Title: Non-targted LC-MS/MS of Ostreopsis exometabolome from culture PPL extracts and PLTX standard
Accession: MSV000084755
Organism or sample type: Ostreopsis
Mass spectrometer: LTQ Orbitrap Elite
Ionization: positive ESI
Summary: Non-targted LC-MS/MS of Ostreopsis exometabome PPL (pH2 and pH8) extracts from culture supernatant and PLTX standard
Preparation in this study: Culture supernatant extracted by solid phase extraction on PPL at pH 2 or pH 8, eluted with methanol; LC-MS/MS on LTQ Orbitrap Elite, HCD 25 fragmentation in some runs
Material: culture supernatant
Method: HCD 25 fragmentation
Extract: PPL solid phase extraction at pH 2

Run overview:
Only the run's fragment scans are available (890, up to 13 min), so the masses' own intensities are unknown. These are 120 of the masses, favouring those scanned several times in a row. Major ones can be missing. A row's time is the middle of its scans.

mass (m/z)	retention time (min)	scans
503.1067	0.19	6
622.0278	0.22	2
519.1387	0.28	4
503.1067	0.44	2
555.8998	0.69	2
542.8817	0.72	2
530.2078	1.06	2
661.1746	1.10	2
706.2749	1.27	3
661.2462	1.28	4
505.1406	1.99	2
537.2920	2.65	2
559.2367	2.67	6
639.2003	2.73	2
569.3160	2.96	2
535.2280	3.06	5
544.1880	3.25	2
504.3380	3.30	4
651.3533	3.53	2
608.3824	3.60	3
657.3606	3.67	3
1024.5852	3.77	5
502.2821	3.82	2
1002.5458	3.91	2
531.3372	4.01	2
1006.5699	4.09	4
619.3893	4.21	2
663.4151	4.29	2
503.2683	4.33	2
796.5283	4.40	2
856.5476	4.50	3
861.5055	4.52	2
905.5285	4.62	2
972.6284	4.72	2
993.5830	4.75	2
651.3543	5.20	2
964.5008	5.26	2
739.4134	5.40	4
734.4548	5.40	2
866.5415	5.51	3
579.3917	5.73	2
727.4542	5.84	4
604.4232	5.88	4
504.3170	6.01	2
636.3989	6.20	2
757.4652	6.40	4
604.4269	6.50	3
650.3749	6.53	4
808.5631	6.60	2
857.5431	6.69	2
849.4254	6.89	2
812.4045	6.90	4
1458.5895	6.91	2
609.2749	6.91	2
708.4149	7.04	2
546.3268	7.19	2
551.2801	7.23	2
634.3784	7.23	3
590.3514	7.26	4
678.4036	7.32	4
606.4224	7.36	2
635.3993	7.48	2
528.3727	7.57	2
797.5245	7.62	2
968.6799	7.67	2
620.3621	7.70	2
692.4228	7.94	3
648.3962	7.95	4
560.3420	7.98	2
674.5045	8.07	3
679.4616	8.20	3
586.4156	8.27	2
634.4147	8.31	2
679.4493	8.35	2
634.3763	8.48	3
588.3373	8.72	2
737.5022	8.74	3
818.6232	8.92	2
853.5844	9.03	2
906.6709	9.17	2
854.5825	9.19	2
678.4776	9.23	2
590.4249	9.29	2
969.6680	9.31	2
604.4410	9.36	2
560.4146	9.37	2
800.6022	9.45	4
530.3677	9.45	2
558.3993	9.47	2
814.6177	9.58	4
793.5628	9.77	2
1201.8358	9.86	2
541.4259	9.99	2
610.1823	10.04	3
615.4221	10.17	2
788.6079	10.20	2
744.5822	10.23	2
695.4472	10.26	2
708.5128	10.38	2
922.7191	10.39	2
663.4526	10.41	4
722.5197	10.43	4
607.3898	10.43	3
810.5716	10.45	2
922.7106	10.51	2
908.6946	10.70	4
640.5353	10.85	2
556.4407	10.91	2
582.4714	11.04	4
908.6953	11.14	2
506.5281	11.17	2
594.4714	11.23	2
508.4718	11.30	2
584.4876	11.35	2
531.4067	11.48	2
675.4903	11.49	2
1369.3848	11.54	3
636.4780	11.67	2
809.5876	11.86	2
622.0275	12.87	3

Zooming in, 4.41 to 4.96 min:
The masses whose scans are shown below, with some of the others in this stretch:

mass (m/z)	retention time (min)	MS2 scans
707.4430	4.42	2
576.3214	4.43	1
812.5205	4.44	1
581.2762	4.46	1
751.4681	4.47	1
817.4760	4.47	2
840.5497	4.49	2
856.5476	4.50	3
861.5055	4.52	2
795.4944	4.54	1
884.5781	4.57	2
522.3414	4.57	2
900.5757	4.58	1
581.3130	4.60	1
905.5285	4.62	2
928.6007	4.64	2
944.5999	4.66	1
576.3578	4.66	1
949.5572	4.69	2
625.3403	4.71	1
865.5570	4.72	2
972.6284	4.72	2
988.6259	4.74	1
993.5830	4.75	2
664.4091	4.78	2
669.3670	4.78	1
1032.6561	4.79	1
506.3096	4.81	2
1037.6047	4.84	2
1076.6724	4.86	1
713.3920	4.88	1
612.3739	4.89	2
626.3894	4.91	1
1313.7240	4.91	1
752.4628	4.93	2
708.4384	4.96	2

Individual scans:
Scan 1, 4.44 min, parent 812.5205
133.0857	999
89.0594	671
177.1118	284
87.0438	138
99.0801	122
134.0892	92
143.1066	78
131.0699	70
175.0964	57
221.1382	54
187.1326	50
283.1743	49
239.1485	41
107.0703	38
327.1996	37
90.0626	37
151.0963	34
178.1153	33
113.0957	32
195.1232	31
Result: C36H78NO18+; most likely C36H74O18 as [M+NH4]+. No structure assigned. Confidence 0.91. Class: Organooxygen compounds.
Annotated peaks: 87.0438 C4H7O2+; 89.0594 C4H9O2+; 99.0801 C6H11O+; 131.0699 C6H11O3+; 143.1066 C8H15O2+; 175.0964 C8H15O4+; 177.1118 C8H17O4+; 187.1326 C10H19O3+; 221.1382 C10H21O5+; 239.1485 C10H23O6+; 283.1743 C12H27O7+

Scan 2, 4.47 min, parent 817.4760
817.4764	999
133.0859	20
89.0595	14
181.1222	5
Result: Comes out with scan 1, and the two masses fit one molecule, C36H74O18, as [M+NH4]+ there and [M+Na]+ here. So this ion is probably C36H74NaO18+.
Annotated peaks: 89.0595 C4H9O2+; 181.1222 C11H17O2+; 817.4764 precursor

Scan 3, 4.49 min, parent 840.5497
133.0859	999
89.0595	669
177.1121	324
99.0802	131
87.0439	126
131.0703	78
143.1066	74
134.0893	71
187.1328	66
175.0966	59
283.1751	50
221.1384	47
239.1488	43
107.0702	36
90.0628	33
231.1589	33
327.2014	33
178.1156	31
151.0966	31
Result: Best ion formula, uncertain: C38H82NO18+. Confidence 0.57.
Annotated peaks: 87.0439 C4H7O2+; 89.0595 C4H9O2+; 99.0802 C6H11O+; 131.0703 C6H11O3+; 143.1066 C8H15O2+; 175.0966 C8H15O4+; 177.1121 C8H17O4+; 187.1328 C10H19O3+; 221.1384 C10H21O5+; 239.1488 C10H23O6+; 283.1751 C12H27O7+

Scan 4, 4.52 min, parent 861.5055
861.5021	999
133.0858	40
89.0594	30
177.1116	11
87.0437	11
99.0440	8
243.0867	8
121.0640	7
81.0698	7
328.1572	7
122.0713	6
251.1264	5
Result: Low-mass fragments fit 99.0440 C5H7O2+, 89.0594 C4H9O2+, 87.0437 C4H7O2+, 81.0698 C6H9+. Commonly read as 89.0594 (polyethylene glycol unit), though other structures fit. No confident formula. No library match.

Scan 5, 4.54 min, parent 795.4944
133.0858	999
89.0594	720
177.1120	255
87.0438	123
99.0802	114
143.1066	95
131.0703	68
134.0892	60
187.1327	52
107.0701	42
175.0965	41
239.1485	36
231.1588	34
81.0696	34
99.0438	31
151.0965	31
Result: Best ion formula, uncertain: C36H75O18+. Another ion of the same compound would help confirm this. Confidence 0.77.
Annotated peaks: 87.0438 C4H7O2+; 89.0594 C4H9O2+; 99.0802 C6H11O+; 107.0701 C4H11O3+; 131.0703 C6H11O3+; 143.1066 C8H15O2+; 175.0965 C8H15O4+; 177.1120 C8H17O4+; 187.1327 C10H19O3+

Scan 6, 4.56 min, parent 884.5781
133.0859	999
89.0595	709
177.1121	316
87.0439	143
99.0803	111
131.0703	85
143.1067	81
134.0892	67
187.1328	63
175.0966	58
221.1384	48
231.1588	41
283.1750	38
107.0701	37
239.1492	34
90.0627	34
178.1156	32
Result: Low-mass fragments fit 143.1067 C8H15O2+, 131.0703 C6H11O3+, 99.0803 C6H11O+, 89.0595 C4H9O2+, 87.0439 C4H7O2+. Commonly read as 89.0595 (polyethylene glycol unit), though other structures fit. No confident formula. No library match.

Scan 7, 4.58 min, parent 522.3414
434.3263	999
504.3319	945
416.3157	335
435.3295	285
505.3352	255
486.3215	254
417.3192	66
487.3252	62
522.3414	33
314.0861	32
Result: Best ion formula, uncertain: C29H48NO7+. Confidence 0.70.
Annotated peaks: 416.3157 C26H42NO3+ (loss of C3H6O4); 434.3263 C26H44NO4+ (loss of C3H4O3); 486.3215 C29H44NO5+ (loss of 2 H2O); 504.3319 C29H46NO6+ (loss of H2O); 522.3414 precursor

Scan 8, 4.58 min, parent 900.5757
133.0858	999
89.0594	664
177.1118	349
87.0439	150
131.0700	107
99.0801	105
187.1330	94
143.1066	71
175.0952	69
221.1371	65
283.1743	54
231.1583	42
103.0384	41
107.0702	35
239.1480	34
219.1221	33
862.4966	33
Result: Best ion formula, uncertain: C40H86NO20+. Confidence 0.51.
Annotated peaks: 87.0439 C4H7O2+; 89.0594 C4H9O2+; 99.0801 C6H11O+; 103.0384 C4H7O3+; 131.0700 C6H11O3+; 143.1066 C8H15O2+; 177.1118 C8H17O4+; 187.1330 C10H19O3+; 221.1371 C10H21O5+; 231.1583 C12H23O4+; 283.1743 C12H27O7+

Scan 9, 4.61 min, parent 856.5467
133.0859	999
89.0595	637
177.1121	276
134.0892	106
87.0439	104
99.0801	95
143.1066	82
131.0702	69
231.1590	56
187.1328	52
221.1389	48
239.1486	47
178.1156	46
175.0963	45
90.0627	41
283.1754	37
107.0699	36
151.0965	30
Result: Best ion formula, uncertain: C38H82NO19+. Confidence 0.66.
Annotated peaks: 87.0439 C4H7O2+; 89.0595 C4H9O2+; 99.0801 C6H11O+; 131.0702 C6H11O3+; 143.1066 C8H15O2+; 175.0963 C8H15O4+; 177.1121 C8H17O4+; 187.1328 C10H19O3+; 221.1389 C10H21O5+; 231.1590 C12H23O4+; 239.1486 C10H23O6+
Structure candidates for C38H78O19 [M+NH4]+, most likely first: CCC(CO)(COCCOCCOCCOCCOCCOCCOCCOCCO)COCCOCCOCCOCCOCCOCCOCCOCCO (in silico): 8%; OCCOCCOCCOCCOCCOCCOCCOCCOCCCCOCCOCCOCCOCCOCCOCCOCCOCCOCCO: 4%; not listed: 88%

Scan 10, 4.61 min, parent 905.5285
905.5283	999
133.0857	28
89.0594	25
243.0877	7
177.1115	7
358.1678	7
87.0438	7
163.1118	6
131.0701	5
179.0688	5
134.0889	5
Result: Low-mass fragments fit 163.1118 C11H15O+, 131.0701 C6H11O3+, 89.0594 C4H9O2+, 87.0438 C4H7O2+. Commonly read as 89.0594 (polyethylene glycol unit), though other structures fit. No confident formula. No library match.

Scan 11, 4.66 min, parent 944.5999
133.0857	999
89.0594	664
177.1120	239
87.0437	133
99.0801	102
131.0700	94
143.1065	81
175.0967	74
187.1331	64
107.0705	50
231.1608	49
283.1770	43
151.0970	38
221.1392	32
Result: Best ion formula, uncertain: C42H90NO21+. Confidence 0.61.
Annotated peaks: 87.0437 C4H7O2+; 89.0594 C4H9O2+; 99.0801 C6H11O+; 107.0705 C4H11O3+; 131.0700 C6H11O3+; 143.1065 C8H15O2+; 175.0967 C8H15O4+; 177.1120 C8H17O4+; 187.1331 C10H19O3+

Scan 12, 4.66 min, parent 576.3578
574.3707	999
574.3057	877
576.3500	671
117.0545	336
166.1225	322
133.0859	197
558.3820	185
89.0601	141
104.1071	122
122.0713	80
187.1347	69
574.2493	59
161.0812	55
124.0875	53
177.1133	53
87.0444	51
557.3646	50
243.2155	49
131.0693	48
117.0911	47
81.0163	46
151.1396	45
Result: Low-mass fragments fit 166.1225 C10H16NO+, 117.0545 C5H9O3+, 104.1071 C5H14NO+, 89.0601 C4H9O2+, 87.0444 C4H7O2+. No confident formula. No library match.

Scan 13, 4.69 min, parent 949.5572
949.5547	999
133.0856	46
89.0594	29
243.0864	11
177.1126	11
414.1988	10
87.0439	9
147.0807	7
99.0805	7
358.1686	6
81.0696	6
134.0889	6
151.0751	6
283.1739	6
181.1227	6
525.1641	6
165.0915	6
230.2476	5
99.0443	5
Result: Low-mass fragments fit 165.0915 C10H13O2+, 99.0805 C6H11O+, 99.0443 C5H7O2+, 89.0594 C4H9O2+, 87.0439 C4H7O2+, 81.0696 C6H9+. Commonly read as 89.0594 (polyethylene glycol unit), though other structures fit. No confident formula. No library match.

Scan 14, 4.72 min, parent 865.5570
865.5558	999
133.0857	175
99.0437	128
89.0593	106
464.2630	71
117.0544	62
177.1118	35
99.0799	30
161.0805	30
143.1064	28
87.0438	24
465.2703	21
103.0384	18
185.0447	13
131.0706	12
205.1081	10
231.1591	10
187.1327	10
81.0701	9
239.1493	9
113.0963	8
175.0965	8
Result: Low-mass fragments fit 143.1064 C8H15O2+, 131.0706 C6H11O3+, 117.0544 C5H9O3+, 103.0384 C4H7O3+, 89.0593 C4H9O2+, 87.0438 C4H7O2+, 81.0701 C6H9+. Commonly read as 89.0593 (polyethylene glycol unit), though other structures fit. No confident formula. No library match.

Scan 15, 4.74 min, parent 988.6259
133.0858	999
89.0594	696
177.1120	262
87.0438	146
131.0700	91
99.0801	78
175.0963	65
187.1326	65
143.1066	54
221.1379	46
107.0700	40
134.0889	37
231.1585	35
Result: Best ion formula, uncertain: C44H94NO22+. Confidence 0.52.
Annotated peaks: 87.0438 C4H7O2+; 89.0594 C4H9O2+; 99.0801 C6H11O+; 131.0700 C6H11O3+; 143.1066 C8H15O2+; 175.0963 C8H15O4+; 177.1120 C8H17O4+; 187.1326 C10H19O3+; 221.1379 C10H21O5+
Structure candidates for C44H90O22 [M+NH4]+, most likely first: OCCOCCOCCOCCOCCOCCOCCOCCOCCOCCOCCCCOCCOCCOCCOCCOCCOCCOCCOCCOCCOCCO: 8%; CCOCCOCCOCCOCCOCCOCCOCCOCCOCCOCCOCCOCCOCCOCCOCCOCCOCCOCCOCCOCCOCCO (in silico): 8%; not listed: 84%

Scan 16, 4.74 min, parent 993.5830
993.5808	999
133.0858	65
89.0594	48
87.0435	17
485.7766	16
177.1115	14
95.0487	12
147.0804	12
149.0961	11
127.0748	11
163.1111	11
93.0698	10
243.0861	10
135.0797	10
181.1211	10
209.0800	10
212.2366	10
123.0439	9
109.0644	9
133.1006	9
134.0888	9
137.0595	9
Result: Low-mass fragments fit 149.0961 C10H13O+, 123.0439 C7H7O2+, 93.0698 C7H9+, 89.0594 C4H9O2+, 87.0435 C4H7O2+. Commonly read as 89.0594 (polyethylene glycol unit), though other structures fit. No confident formula. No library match.

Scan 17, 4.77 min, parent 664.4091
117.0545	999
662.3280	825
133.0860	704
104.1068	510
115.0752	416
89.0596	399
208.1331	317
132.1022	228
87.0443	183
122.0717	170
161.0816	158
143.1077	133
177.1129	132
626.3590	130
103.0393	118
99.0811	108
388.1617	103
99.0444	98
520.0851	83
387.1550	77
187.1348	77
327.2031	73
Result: Low-mass fragments fit 132.1022 C6H14NO2+, 117.0545 C5H9O3+, 115.0752 C6H11O2+, 104.1068 C5H14NO+, 103.0393 C4H7O3+, 99.0811 C6H11O+, 99.0444 C5H7O2+, 89.0596 C4H9O2+, 87.0443 C4H7O2+. Commonly read as 104.1068 (choline), 89.0596 (polyethylene glycol unit), though other structures fit. No confident formula. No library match.

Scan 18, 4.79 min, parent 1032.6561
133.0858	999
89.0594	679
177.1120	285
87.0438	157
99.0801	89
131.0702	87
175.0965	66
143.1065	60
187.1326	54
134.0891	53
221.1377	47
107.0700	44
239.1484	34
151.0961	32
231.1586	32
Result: Low-mass fragments fit 143.1065 C8H15O2+, 131.0702 C6H11O3+, 89.0594 C4H9O2+, 87.0438 C4H7O2+. Commonly read as 89.0594 (polyethylene glycol unit), though other structures fit. No confident formula. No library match.

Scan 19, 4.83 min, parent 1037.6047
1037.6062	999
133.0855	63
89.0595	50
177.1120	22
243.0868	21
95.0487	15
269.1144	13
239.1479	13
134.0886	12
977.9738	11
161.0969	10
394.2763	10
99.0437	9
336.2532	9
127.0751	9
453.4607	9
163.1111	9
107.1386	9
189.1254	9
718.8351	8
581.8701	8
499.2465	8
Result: Low-mass fragments fit 127.0751 C7H11O2+, 89.0595 C4H9O2+. Commonly read as 89.0595 (polyethylene glycol unit), though other structures fit. No confident formula. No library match.

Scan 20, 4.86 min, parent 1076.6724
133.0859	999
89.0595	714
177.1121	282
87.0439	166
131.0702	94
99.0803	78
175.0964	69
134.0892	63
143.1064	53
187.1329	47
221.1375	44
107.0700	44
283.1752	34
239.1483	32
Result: Best ion formula, uncertain: C48H102NO24+. Confidence 0.68.
Annotated peaks: 87.0439 C4H7O2+; 89.0595 C4H9O2+; 99.0803 C6H11O+; 107.0700 C4H11O3+; 131.0702 C6H11O3+; 143.1064 C8H15O2+; 175.0964 C8H15O4+; 177.1121 C8H17O4+; 187.1329 C10H19O3+; 221.1375 C10H21O5+
Structure candidates for C48H98O24 [M+NH4]+, most likely first: OCCOCCOCCOCCOCCOCCOCCOCCOCCOCCOCCOCCCCOCCOCCOCCOCCOCCOCCOCCOCCOCCOCCOCCO: 15%; CCC(COCCOCCOCCOCCOCCOCCOCCO)(COCCOCCOCCOCCOCCOCCOCCO)COCCOCCOCCOCCOCCOCCOCCO (in silico): 6%; not listed: 79%

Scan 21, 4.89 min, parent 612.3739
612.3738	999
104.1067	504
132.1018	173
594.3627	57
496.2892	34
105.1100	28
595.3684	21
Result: Neutral losses: H2O to 594.3627. Formula candidates: C32H54NO10+ 0.89. Under C32H54NO10+: fragments: 594.3627 C32H52NO9+, 496.2892 C26H42NO8+, 132.1018 C6H14NO2+, 104.1067 C5H14NO+. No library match.

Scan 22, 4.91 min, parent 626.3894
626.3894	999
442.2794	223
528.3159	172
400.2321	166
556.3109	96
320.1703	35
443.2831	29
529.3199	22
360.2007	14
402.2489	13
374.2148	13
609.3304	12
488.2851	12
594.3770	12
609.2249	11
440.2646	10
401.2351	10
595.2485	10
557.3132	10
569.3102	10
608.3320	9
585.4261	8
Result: Formula candidates: C33H56NO10+ 0.63. Under C33H56NO10+: fragments: 556.3109 C28H46NO10+, 528.3159 C27H46NO9+, 488.2851 C24H42NO9+, 442.2794 C23H40NO7+, 440.2646 C23H38NO7+, 402.2489 C20H36NO7+, 400.2321 C20H34NO7+, 374.2148 C18H32NO7+, 360.2007 C17H30NO7+, 320.1703 C14H26NO7+. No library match.

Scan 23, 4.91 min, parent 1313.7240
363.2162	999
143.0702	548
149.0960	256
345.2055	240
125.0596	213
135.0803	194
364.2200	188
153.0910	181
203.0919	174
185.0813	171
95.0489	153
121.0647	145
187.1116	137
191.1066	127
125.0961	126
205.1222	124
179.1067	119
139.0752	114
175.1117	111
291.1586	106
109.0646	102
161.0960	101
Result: Low-mass fragments fit 149.0960 C10H13O+, 143.0702 C7H11O3+, 135.0803 C9H11O+, 125.0961 C8H13O+, 125.0596 C7H9O2+, 121.0647 C8H9O+, 109.0646 C7H9O+. No confident formula. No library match.

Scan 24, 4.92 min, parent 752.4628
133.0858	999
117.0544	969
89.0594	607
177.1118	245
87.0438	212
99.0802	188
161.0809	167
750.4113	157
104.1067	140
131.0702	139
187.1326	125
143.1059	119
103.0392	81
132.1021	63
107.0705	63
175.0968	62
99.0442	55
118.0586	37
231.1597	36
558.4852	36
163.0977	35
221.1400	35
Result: C33H70NO17+; most likely C33H66O17 as [M+NH4]+. No structure assigned. Confidence 0.83.
Annotated peaks: 87.0438 C4H7O2+; 89.0594 C4H9O2+; 99.0442 C5H7O2+; 99.0802 C6H11O+; 103.0392 C4H7O3+; 107.0705 C4H11O3+; 117.0544 C5H9O3+; 131.0702 C6H11O3+; 143.1059 C8H15O2+; 161.0809 C7H13O4+; 175.0968 C8H15O4+; 177.1118 C8H17O4+; 187.1326 C10H19O3+

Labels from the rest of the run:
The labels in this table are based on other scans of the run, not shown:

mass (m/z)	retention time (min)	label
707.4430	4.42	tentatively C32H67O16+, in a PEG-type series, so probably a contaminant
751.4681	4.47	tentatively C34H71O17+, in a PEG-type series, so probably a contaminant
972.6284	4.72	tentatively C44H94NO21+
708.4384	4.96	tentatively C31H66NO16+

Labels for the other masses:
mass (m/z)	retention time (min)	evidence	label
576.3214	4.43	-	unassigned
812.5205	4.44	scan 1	probably C36H74O18 [M+NH4]+, in a PEG-type series, so probably a contaminant
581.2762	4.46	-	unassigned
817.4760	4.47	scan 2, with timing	probably [M+Na]+ of the molecule that gives 812.5205 (C36H74O18), in a PEG-type series, so probably a contaminant
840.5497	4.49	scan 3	tentatively C38H82NO18+
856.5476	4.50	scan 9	tentatively C38H82NO19+, in a PEG-type series, so probably a contaminant
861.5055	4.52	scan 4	unassigned
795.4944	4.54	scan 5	tentatively C36H75O18+, in a PEG-type series, so probably a contaminant
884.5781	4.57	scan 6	unassigned
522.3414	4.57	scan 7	tentatively C29H48NO7+
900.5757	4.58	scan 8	tentatively C40H86NO20+, in a PEG-type series, so probably a contaminant
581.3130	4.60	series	likely an ethoxylated polymer, one of a series 44.026 Da apart in neutral mass
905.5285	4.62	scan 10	unassigned
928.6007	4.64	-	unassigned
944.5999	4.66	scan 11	tentatively C42H90NO21+, in a PEG-type series, so probably a contaminant
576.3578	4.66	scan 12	unassigned
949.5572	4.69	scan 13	unassigned
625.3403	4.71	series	likely an ethoxylated polymer, one of a series 44.026 Da apart in neutral mass
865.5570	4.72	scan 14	unassigned
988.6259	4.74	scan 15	tentatively C44H94NO22+, in a PEG-type series, so probably a contaminant
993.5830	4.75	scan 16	unassigned
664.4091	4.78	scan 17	unassigned
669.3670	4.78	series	likely an ethoxylated polymer, one of a series 44.026 Da apart in neutral mass
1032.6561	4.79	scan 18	unassigned
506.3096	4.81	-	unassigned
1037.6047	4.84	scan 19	unassigned
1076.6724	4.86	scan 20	tentatively C48H102NO24+
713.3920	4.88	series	likely an ethoxylated polymer, one of a series 44.026 Da apart in neutral mass
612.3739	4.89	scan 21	unassigned
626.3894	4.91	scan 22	unassigned
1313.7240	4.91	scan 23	unassigned
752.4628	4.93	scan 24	probably C33H66O17 [M+NH4]+

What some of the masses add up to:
- At 4.44 min, 2 masses probably come from one molecule, C36H74O18, in a PEG-type series, so probably a contaminant: 812.5205 [M+NH4]+ and 817.4760 [M+Na]+.